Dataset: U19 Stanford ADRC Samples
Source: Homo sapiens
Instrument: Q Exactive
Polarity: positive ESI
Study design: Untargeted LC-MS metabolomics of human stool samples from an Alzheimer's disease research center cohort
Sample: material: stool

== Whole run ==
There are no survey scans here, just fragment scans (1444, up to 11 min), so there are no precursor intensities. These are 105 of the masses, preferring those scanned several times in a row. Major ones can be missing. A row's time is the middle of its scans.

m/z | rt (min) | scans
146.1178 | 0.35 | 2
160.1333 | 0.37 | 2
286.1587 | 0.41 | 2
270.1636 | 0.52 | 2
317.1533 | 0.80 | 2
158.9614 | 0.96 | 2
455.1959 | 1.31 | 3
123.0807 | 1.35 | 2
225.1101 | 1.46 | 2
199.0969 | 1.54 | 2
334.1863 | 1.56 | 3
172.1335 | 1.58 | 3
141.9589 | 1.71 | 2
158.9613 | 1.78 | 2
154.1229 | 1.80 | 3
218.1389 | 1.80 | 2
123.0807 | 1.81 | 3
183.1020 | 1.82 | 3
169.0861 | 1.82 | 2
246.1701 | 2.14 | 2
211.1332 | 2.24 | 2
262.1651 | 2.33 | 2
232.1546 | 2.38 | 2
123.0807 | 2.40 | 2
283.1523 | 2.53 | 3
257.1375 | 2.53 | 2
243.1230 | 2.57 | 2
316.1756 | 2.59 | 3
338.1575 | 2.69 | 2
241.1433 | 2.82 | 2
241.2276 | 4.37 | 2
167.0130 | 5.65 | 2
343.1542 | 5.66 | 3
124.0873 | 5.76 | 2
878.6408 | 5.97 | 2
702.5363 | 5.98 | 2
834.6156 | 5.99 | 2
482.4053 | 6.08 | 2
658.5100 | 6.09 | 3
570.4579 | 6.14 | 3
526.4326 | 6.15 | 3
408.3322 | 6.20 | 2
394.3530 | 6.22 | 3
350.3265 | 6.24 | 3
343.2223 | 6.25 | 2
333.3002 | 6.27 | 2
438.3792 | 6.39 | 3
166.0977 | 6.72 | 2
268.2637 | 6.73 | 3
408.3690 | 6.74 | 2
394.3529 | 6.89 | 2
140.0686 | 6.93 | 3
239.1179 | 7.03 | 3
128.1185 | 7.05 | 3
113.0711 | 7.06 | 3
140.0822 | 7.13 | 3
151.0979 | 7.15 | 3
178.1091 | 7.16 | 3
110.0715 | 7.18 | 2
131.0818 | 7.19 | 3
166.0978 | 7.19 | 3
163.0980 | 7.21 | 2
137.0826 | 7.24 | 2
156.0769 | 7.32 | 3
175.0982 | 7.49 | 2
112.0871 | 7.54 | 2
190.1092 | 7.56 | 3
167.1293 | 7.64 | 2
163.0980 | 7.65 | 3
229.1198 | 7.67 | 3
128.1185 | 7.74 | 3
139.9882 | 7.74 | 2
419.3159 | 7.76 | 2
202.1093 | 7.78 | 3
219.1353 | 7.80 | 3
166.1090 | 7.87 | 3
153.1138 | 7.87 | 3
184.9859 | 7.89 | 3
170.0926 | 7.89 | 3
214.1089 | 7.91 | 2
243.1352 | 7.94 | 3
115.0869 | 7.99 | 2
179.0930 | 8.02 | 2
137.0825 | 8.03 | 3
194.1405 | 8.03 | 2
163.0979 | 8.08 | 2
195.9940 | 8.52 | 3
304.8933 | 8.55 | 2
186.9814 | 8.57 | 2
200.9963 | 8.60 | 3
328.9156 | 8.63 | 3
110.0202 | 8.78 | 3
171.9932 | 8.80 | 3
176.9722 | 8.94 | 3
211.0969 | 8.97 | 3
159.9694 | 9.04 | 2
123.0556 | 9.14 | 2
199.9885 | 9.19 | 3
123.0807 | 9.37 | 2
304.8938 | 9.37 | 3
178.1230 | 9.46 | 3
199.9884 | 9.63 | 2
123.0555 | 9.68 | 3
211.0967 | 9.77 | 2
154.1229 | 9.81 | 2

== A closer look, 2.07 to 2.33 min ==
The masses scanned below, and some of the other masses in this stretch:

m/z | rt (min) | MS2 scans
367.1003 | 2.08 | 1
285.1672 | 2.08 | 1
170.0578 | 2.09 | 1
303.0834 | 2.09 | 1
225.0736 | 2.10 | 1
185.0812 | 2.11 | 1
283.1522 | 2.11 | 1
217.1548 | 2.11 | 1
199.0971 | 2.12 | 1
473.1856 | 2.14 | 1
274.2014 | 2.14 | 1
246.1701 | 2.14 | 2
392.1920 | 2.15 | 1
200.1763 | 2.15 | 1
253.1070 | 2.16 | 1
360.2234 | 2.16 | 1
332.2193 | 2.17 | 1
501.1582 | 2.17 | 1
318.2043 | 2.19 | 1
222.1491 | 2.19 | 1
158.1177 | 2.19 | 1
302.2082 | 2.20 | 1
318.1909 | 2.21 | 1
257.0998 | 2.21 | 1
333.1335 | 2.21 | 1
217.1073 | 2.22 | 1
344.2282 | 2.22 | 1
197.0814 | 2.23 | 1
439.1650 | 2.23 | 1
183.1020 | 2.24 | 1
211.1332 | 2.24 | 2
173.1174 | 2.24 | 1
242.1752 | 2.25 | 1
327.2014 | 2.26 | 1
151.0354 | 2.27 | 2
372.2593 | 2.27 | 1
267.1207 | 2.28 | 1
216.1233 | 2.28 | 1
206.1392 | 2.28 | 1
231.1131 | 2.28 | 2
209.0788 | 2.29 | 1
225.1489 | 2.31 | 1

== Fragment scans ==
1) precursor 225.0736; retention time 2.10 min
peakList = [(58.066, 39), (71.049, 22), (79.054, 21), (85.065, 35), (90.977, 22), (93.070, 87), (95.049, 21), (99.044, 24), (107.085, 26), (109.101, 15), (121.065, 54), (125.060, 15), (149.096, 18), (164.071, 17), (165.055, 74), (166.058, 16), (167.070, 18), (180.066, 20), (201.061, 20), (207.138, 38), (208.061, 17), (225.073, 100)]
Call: C9H14NaO5+; most likely C9H14O5 as [M+Na]+. No structure assigned.
Peaks:
  m/z 71.049 C4H7O+
  m/z 79.054 C6H7+
  m/z 85.065 C5H9O+
  m/z 93.070 C7H9+
  m/z 95.049 C6H7O+
  m/z 99.044 C5H7O2+
  m/z 107.085 C8H11+
  m/z 121.065 C8H9O+
  m/z 125.060 C7H9O2+
  m/z 165.055 C9H9O3+
  m/z 167.070 C9H11O3+
  m/z 225.073 C9H14NaO5+ (precursor)

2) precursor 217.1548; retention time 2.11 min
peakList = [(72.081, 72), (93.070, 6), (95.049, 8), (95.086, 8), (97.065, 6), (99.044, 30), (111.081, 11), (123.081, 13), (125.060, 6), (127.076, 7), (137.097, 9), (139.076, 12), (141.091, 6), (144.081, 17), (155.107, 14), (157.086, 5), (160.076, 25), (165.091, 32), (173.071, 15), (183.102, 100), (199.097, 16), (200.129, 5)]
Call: C10H21N2O3+; most likely C10H20N2O3 as [M+H]+. No structure assigned. Much of the strong signal is not assigned to this ion.

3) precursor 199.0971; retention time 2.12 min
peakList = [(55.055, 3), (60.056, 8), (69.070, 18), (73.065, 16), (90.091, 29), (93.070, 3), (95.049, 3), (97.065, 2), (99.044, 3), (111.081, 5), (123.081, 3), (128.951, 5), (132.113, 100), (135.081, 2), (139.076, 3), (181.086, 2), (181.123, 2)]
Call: Ion formula probably C10H15O4+. Much of the strong signal is not assigned to this ion.

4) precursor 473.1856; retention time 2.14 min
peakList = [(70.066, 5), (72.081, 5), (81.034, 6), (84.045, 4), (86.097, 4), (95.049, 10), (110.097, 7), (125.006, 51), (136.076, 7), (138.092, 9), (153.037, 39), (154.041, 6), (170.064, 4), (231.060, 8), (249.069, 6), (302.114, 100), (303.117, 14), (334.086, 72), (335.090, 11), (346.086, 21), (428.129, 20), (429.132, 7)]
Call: C23H29N4O5S+; most likely C23H28N4O5S as [M+H]+. No structure assigned.
Peaks:
  m/z 70.066 C4H8N+
  m/z 72.081 C4H10N+
  m/z 81.034 C5H5O+
  m/z 84.045 C4H6NO+
  m/z 86.097 C5H12N+
  m/z 95.049 C6H7O+
  m/z 110.097 C7H12N+
  m/z 125.006 C6H5OS+
  m/z 136.076 C8H10NO+
  m/z 138.092 C8H12NO+
  m/z 153.037 C8H9OS+
  m/z 170.064 C8H12NOS+
  m/z 231.060 C12H11N2OS+
  m/z 249.069 C12H13N2O2S+
  m/z 302.114 C15H16N3O4+
  m/z 334.086 C15H16N3O4S+
  m/z 346.086 C16H16N3O4S+
  m/z 428.129 C21H22N3O5S+ loss of C2H7N

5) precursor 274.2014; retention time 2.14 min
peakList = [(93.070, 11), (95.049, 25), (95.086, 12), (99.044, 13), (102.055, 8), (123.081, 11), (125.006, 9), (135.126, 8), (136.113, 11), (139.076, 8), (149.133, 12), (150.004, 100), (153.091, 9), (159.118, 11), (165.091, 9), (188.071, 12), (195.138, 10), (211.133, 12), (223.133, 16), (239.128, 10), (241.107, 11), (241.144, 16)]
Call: Ion formula probably C14H28NO4+. Much of the strong signal is not assigned to this ion.

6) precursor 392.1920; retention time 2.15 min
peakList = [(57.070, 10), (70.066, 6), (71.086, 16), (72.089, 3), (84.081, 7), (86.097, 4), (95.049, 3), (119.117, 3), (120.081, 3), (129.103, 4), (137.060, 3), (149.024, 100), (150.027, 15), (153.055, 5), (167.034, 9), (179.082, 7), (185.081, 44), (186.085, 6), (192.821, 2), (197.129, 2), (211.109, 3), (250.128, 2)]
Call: Ion formula probably C17H30NO9+.
Peaks:
  m/z 57.070 C4H9+
  m/z 71.086 C5H11+
  m/z 149.024 C8H5O3+
  m/z 153.055 C8H9O3+
  m/z 167.034 C8H7O4+
  m/z 185.081 C9H13O4+

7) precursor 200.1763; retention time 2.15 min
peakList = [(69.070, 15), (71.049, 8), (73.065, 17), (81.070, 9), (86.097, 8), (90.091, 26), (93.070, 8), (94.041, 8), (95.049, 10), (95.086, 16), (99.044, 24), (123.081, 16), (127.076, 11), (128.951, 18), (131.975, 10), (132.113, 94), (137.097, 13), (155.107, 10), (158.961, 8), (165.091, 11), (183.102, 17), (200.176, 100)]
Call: C10H22N3O+; most likely C10H21N3O as [M+H]+. No structure assigned. Likely class: Organonitrogen compounds. This scan alone may not settle the call.
Peaks:
  m/z 69.070 C5H9+
  m/z 71.049 C4H7O+
  m/z 73.065 C4H9O+
  m/z 81.070 C6H9+
  m/z 86.097 C5H12N+
  m/z 90.091 C4H12NO+
  m/z 93.070 C7H9+
  m/z 95.049 C6H7O+
  m/z 95.086 C7H11+
  m/z 132.113 C5H14N3O+ loss of C5H8
  m/z 200.176 C10H22N3O+ (precursor)
Candidates for C10H21N3O [M+H]+, with the chance of each:
  CC(C)=CCNC(=N)NCCCCO (in silico): 12%
  CC(C)=CCN(CCCCO)C(=N)N (in silico): 3%
  not listed: 85%

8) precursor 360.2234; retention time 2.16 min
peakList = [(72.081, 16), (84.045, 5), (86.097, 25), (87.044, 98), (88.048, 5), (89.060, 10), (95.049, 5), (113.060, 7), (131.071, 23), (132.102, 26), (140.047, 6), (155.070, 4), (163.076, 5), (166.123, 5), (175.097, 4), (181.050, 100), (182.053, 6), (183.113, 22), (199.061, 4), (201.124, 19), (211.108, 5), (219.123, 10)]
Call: Ion formula probably C14H34NO9+. Another ion of the same compound would help confirm this.
Peaks:
  m/z 72.081 C4H10N+
  m/z 84.045 C4H6NO+
  m/z 86.097 C5H12N+
  m/z 87.044 C4H7O2+
  m/z 89.060 C4H9O2+
  m/z 95.049 C6H7O+
  m/z 113.060 C6H9O2+
  m/z 131.071 C6H11O3+
  m/z 132.102 C6H14NO2+
  m/z 155.070 C8H11O3+
  m/z 163.076 C10H11O2+
  m/z 166.123 C10H16NO+
  m/z 175.097 C8H15O4+
  m/z 181.050 C9H9O4+

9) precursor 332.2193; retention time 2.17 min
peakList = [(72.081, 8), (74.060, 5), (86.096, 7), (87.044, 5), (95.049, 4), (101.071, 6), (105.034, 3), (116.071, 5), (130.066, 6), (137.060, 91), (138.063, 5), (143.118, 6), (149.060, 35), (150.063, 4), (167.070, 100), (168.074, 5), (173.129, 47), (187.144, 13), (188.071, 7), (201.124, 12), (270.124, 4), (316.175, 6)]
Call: C15H30N3O5+; most likely C15H29N3O5 as [M+H]+. No structure assigned.
Peaks:
  m/z 72.081 C4H10N+
  m/z 74.060 C3H8NO+
  m/z 86.096 C5H12N+
  m/z 87.044 C4H7O2+
  m/z 95.049 C6H7O+
  m/z 101.071 C4H9N2O+
  m/z 116.071 C5H10NO2+
  m/z 130.066 C9H8N+
  m/z 137.060 C8H9O2+
  m/z 143.118 C7H15N2O+
  m/z 149.060 C9H9O2+
  m/z 167.070 C9H11O3+
  m/z 173.129 C8H17N2O2+
  m/z 187.144 C9H19N2O2+
  m/z 201.124 C9H17N2O3+
Candidates for C15H29N3O5 [M+H]+, with the chance of each:
  Thr-Val-Leu, CC(C)CC(NC(=O)C(NC(=O)C(N)C(C)O)C(C)C)C(=O)O: 16%
  Thr-Val-Ile, CCC(C)C(NC(=O)C(NC(=O)C(N)C(C)O)C(C)C)C(=O)O: 9%
  not listed: 75%

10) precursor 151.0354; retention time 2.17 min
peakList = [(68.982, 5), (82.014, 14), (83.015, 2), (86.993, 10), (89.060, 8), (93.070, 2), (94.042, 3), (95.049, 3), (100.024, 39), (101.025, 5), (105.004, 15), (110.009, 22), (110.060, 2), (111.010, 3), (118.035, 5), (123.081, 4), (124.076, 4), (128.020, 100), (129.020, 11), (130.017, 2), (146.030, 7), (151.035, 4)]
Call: Reads as magnesium adduct ion (MgC5H7N2O2+).

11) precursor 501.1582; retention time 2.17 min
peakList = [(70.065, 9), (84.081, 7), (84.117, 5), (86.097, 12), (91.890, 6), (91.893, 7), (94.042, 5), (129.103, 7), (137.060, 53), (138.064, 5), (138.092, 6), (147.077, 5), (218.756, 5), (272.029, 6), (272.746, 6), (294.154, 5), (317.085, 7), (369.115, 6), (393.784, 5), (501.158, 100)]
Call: Precursor loses C5H8O4 to 369.115. Low-mass fragments fit 147.077 C5H11N2O3+, 138.092 C8H12NO+, 137.060 C8H9O2+, 129.103 C6H13N2O+, 86.097 C5H12N+, 84.081 C5H10N+, 70.065 C4H8N+. Possible markers: 86.097 (leucine or isoleucine immonium), 70.065 (proline immonium).

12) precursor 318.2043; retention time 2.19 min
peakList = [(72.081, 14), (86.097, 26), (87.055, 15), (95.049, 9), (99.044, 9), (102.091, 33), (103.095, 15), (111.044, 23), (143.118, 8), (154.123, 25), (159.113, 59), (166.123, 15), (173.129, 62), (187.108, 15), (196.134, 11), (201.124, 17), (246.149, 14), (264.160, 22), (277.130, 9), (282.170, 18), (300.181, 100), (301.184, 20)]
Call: C14H28N3O5+; most likely C14H27N3O5 as [M+H]+. No structure assigned.
Peaks:
  m/z 72.081 C4H10N+
  m/z 86.097 C5H12N+
  m/z 87.055 C3H7N2O+
  m/z 95.049 C6H7O+
  m/z 99.044 C5H7O2+
  m/z 102.091 C5H12NO+
  m/z 111.044 C6H7O2+
  m/z 143.118 C7H15N2O+
  m/z 154.123 C9H16NO+
  m/z 159.113 C7H15N2O2+
  m/z 166.123 C10H16NO+
  m/z 173.129 C8H17N2O2+
  m/z 187.108 C8H15N2O3+
  m/z 196.134 C11H18NO2+
  m/z 201.124 C9H17N2O3+

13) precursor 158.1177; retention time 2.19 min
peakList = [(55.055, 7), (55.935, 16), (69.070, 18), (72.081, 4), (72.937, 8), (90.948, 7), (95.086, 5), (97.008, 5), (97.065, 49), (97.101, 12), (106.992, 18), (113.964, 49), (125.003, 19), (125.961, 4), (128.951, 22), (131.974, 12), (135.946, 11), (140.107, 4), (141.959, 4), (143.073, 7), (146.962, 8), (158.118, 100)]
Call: Ion formula C8H16NO2+; adduct and structure open.

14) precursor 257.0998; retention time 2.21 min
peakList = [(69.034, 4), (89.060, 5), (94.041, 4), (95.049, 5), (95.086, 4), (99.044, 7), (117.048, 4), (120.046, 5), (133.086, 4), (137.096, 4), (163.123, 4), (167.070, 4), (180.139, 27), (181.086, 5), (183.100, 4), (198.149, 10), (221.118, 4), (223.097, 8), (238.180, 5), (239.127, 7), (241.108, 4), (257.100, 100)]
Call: Ion formula C10H18NaO6+; adduct and structure open. Another ion of the same compound would help confirm this.

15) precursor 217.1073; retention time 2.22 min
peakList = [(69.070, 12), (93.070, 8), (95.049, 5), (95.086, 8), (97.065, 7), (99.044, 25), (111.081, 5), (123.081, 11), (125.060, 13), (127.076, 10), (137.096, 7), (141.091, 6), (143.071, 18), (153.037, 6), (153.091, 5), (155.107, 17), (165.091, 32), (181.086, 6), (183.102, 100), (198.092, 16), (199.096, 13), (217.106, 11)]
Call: Ion formula C10H17O5+; adduct and structure open.

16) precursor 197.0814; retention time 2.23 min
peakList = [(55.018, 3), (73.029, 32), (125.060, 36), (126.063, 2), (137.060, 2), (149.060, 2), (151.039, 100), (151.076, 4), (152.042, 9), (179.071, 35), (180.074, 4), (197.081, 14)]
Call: Tentatively beta-Hydroxypropiovanillone, COc1cc(C(=O)CCO)ccc1O (C10H12O4, [M+H]+).
Peaks:
  m/z 73.029 C3H5O2+
  m/z 125.060 C7H9O2+ loss of C3H4O2
  m/z 151.039 C8H7O3+ loss of C2H6O
  m/z 151.076 C9H11O2+ loss of CH2O2
  m/z 179.071 C10H11O3+ loss of H2O
  m/z 197.081 C10H13O4+ (precursor)
Candidates for C10H12O4 [M+H]+, with the chance of each:
  beta-Hydroxypropiovanillone, COc1cc(C(=O)CCO)ccc1O: 57%
  3-hydroxy-1-(3-hydroxy-4-methoxyphenyl)propan-1-one, COc1ccc(C(=O)CCO)cc1O: 3%
  not listed: 40%

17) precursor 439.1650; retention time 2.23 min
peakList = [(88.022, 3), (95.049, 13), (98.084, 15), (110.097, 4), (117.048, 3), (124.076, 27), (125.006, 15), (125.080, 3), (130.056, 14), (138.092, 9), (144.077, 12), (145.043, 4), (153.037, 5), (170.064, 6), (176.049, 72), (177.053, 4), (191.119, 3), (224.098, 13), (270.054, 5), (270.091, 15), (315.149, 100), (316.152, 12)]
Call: Candidate ion formulas, none certain: C19H27N4O6S+ 0.50. Top candidate: [M+H]+ of C19H26N4O6S. Under C19H27N4O6S+: assigned product ions: 315.149 C13H23N4O3S+, 270.091 C11H16N3O3S+, 270.054 C10H12N3O4S+, 170.064 C8H12NOS+, 153.037 C8H9OS+, 145.043 C5H9N2OS+, 144.077 C5H10N3O2+, 138.092 C8H12NO+, 125.006 C6H5OS+, 124.076 C7H10NO+, 95.049 C6H7O+.

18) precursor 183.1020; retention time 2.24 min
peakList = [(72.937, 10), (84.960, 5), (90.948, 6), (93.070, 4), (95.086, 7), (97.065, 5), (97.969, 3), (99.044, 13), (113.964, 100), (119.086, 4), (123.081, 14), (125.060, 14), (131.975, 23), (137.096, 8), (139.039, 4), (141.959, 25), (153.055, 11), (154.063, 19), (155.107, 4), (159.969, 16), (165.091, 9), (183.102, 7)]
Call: Ion formula C10H15O3+; adduct and structure open. This scan alone may not settle the call. Much of the strong signal is not assigned to this ion.

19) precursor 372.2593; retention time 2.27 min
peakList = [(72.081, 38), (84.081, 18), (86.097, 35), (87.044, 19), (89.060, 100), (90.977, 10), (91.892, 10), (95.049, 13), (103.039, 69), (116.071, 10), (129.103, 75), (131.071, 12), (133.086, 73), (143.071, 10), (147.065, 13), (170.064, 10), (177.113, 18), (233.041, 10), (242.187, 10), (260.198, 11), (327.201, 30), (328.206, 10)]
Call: Ion formula probably C16H38NO8+. This scan alone may not settle the call.
Peaks:
  m/z 87.044 C4H7O2+
  m/z 89.060 C4H9O2+
  m/z 95.049 C6H7O+
  m/z 103.039 C4H7O3+
  m/z 131.071 C6H11O3+
  m/z 133.086 C6H13O3+
  m/z 143.071 C7H11O3+
  m/z 147.065 C6H11O4+
  m/z 177.113 C8H17O4+
  m/z 327.201 C14H31O8+ loss of C2H7N

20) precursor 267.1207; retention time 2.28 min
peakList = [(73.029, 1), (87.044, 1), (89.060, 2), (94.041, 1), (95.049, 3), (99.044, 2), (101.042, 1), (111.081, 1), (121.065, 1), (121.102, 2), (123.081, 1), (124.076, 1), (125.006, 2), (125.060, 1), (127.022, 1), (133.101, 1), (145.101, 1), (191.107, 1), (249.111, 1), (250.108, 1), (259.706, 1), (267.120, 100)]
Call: Precursor loses H2O to 249.111. Low-mass fragments fit 133.101 C10H13+, 125.060 C7H9O2+, 124.076 C7H10NO+, 123.081 C8H11O+, 121.102 C9H13+, 111.081 C7H11O+, 99.044 C5H7O2+, 95.049 C6H7O+, 89.060 C4H9O2+, 87.044 C4H7O2+, 73.029 C3H5O2+. Possible markers: 89.060 (polyethylene glycol unit).

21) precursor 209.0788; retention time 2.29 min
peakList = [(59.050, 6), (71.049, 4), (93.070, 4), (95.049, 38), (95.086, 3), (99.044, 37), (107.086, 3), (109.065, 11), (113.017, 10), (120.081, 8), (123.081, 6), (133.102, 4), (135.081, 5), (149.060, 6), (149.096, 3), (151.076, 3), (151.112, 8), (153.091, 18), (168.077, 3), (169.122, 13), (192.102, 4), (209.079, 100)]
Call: Low-mass fragments fit 168.077 C7H10N3O2+, 123.081 C8H11O+, 109.065 C7H9O+, 107.086 C8H11+, 99.044 C5H7O2+, 95.086 C7H11+, 95.049 C6H7O+, 93.070 C7H9+, 71.049 C4H7O+, 59.050 C3H7O+.

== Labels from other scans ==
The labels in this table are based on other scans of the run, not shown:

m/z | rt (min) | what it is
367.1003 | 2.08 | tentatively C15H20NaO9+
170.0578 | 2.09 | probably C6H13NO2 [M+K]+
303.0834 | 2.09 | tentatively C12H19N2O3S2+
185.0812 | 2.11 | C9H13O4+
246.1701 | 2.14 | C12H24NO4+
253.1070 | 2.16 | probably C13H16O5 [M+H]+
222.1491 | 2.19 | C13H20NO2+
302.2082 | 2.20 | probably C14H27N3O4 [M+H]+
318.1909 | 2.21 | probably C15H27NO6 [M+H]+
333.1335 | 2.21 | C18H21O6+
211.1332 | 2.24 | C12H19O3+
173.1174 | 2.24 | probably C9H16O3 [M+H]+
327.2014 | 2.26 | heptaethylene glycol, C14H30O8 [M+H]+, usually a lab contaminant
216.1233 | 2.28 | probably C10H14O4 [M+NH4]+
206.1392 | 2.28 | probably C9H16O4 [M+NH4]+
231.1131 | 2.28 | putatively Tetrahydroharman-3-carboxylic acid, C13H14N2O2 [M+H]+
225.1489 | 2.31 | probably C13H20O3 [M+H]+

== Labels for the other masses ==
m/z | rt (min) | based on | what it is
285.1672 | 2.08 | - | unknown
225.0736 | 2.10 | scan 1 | probably C9H14O5 [M+Na]+
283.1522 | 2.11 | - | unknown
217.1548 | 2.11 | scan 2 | probably C10H20N2O3 [M+H]+ (the spectrum may be mixed)
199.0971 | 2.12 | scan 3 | tentatively C10H15O4+ (the spectrum may be mixed)
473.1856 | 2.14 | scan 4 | probably C23H28N4O5S [M+H]+
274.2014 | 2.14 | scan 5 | tentatively C14H28NO4+ (the spectrum may be mixed)
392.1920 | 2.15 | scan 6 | tentatively C17H30NO9+
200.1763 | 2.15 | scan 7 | probably C10H21N3O [M+H]+
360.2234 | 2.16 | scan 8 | tentatively C14H34NO9+
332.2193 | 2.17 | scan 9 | probably C15H29N3O5 [M+H]+
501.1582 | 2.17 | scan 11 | unknown
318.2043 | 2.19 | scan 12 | probably C14H27N3O5 [M+H]+
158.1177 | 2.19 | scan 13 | probably C8H16NO2+
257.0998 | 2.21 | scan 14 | probably C10H18NaO6+
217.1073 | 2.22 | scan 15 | probably C10H17O5+
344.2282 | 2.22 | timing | probably [M+NH4]+ of the molecule that gives 327.2014 (heptaethylene glycol), usually a lab contaminant
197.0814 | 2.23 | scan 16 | tentatively beta-Hydroxypropiovanillone, C10H12O4 [M+H]+
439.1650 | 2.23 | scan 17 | unknown
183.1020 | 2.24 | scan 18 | probably C10H15O3+ (the spectrum may be mixed)
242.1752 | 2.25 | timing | probably [M+NH4]+ of the molecule that gives 225.1489 (C13H20O3)
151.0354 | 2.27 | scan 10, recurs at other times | probably a magnesium adduct ion (perhaps background, or a peak's tail)
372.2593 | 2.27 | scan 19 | tentatively C16H38NO8+
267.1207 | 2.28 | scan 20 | unknown
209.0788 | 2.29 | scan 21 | unknown

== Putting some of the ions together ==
- At 2.26 min, 2 masses probably come from one molecule, heptaethylene glycol (C14H30O8), usually a lab contaminant: 327.2014 [M+H]+ and 344.2282 [M+NH4]+.
- At 2.31 min, 2 masses probably come from one molecule, C13H20O3: 225.1489 [M+H]+ and 242.1752 [M+NH4]+.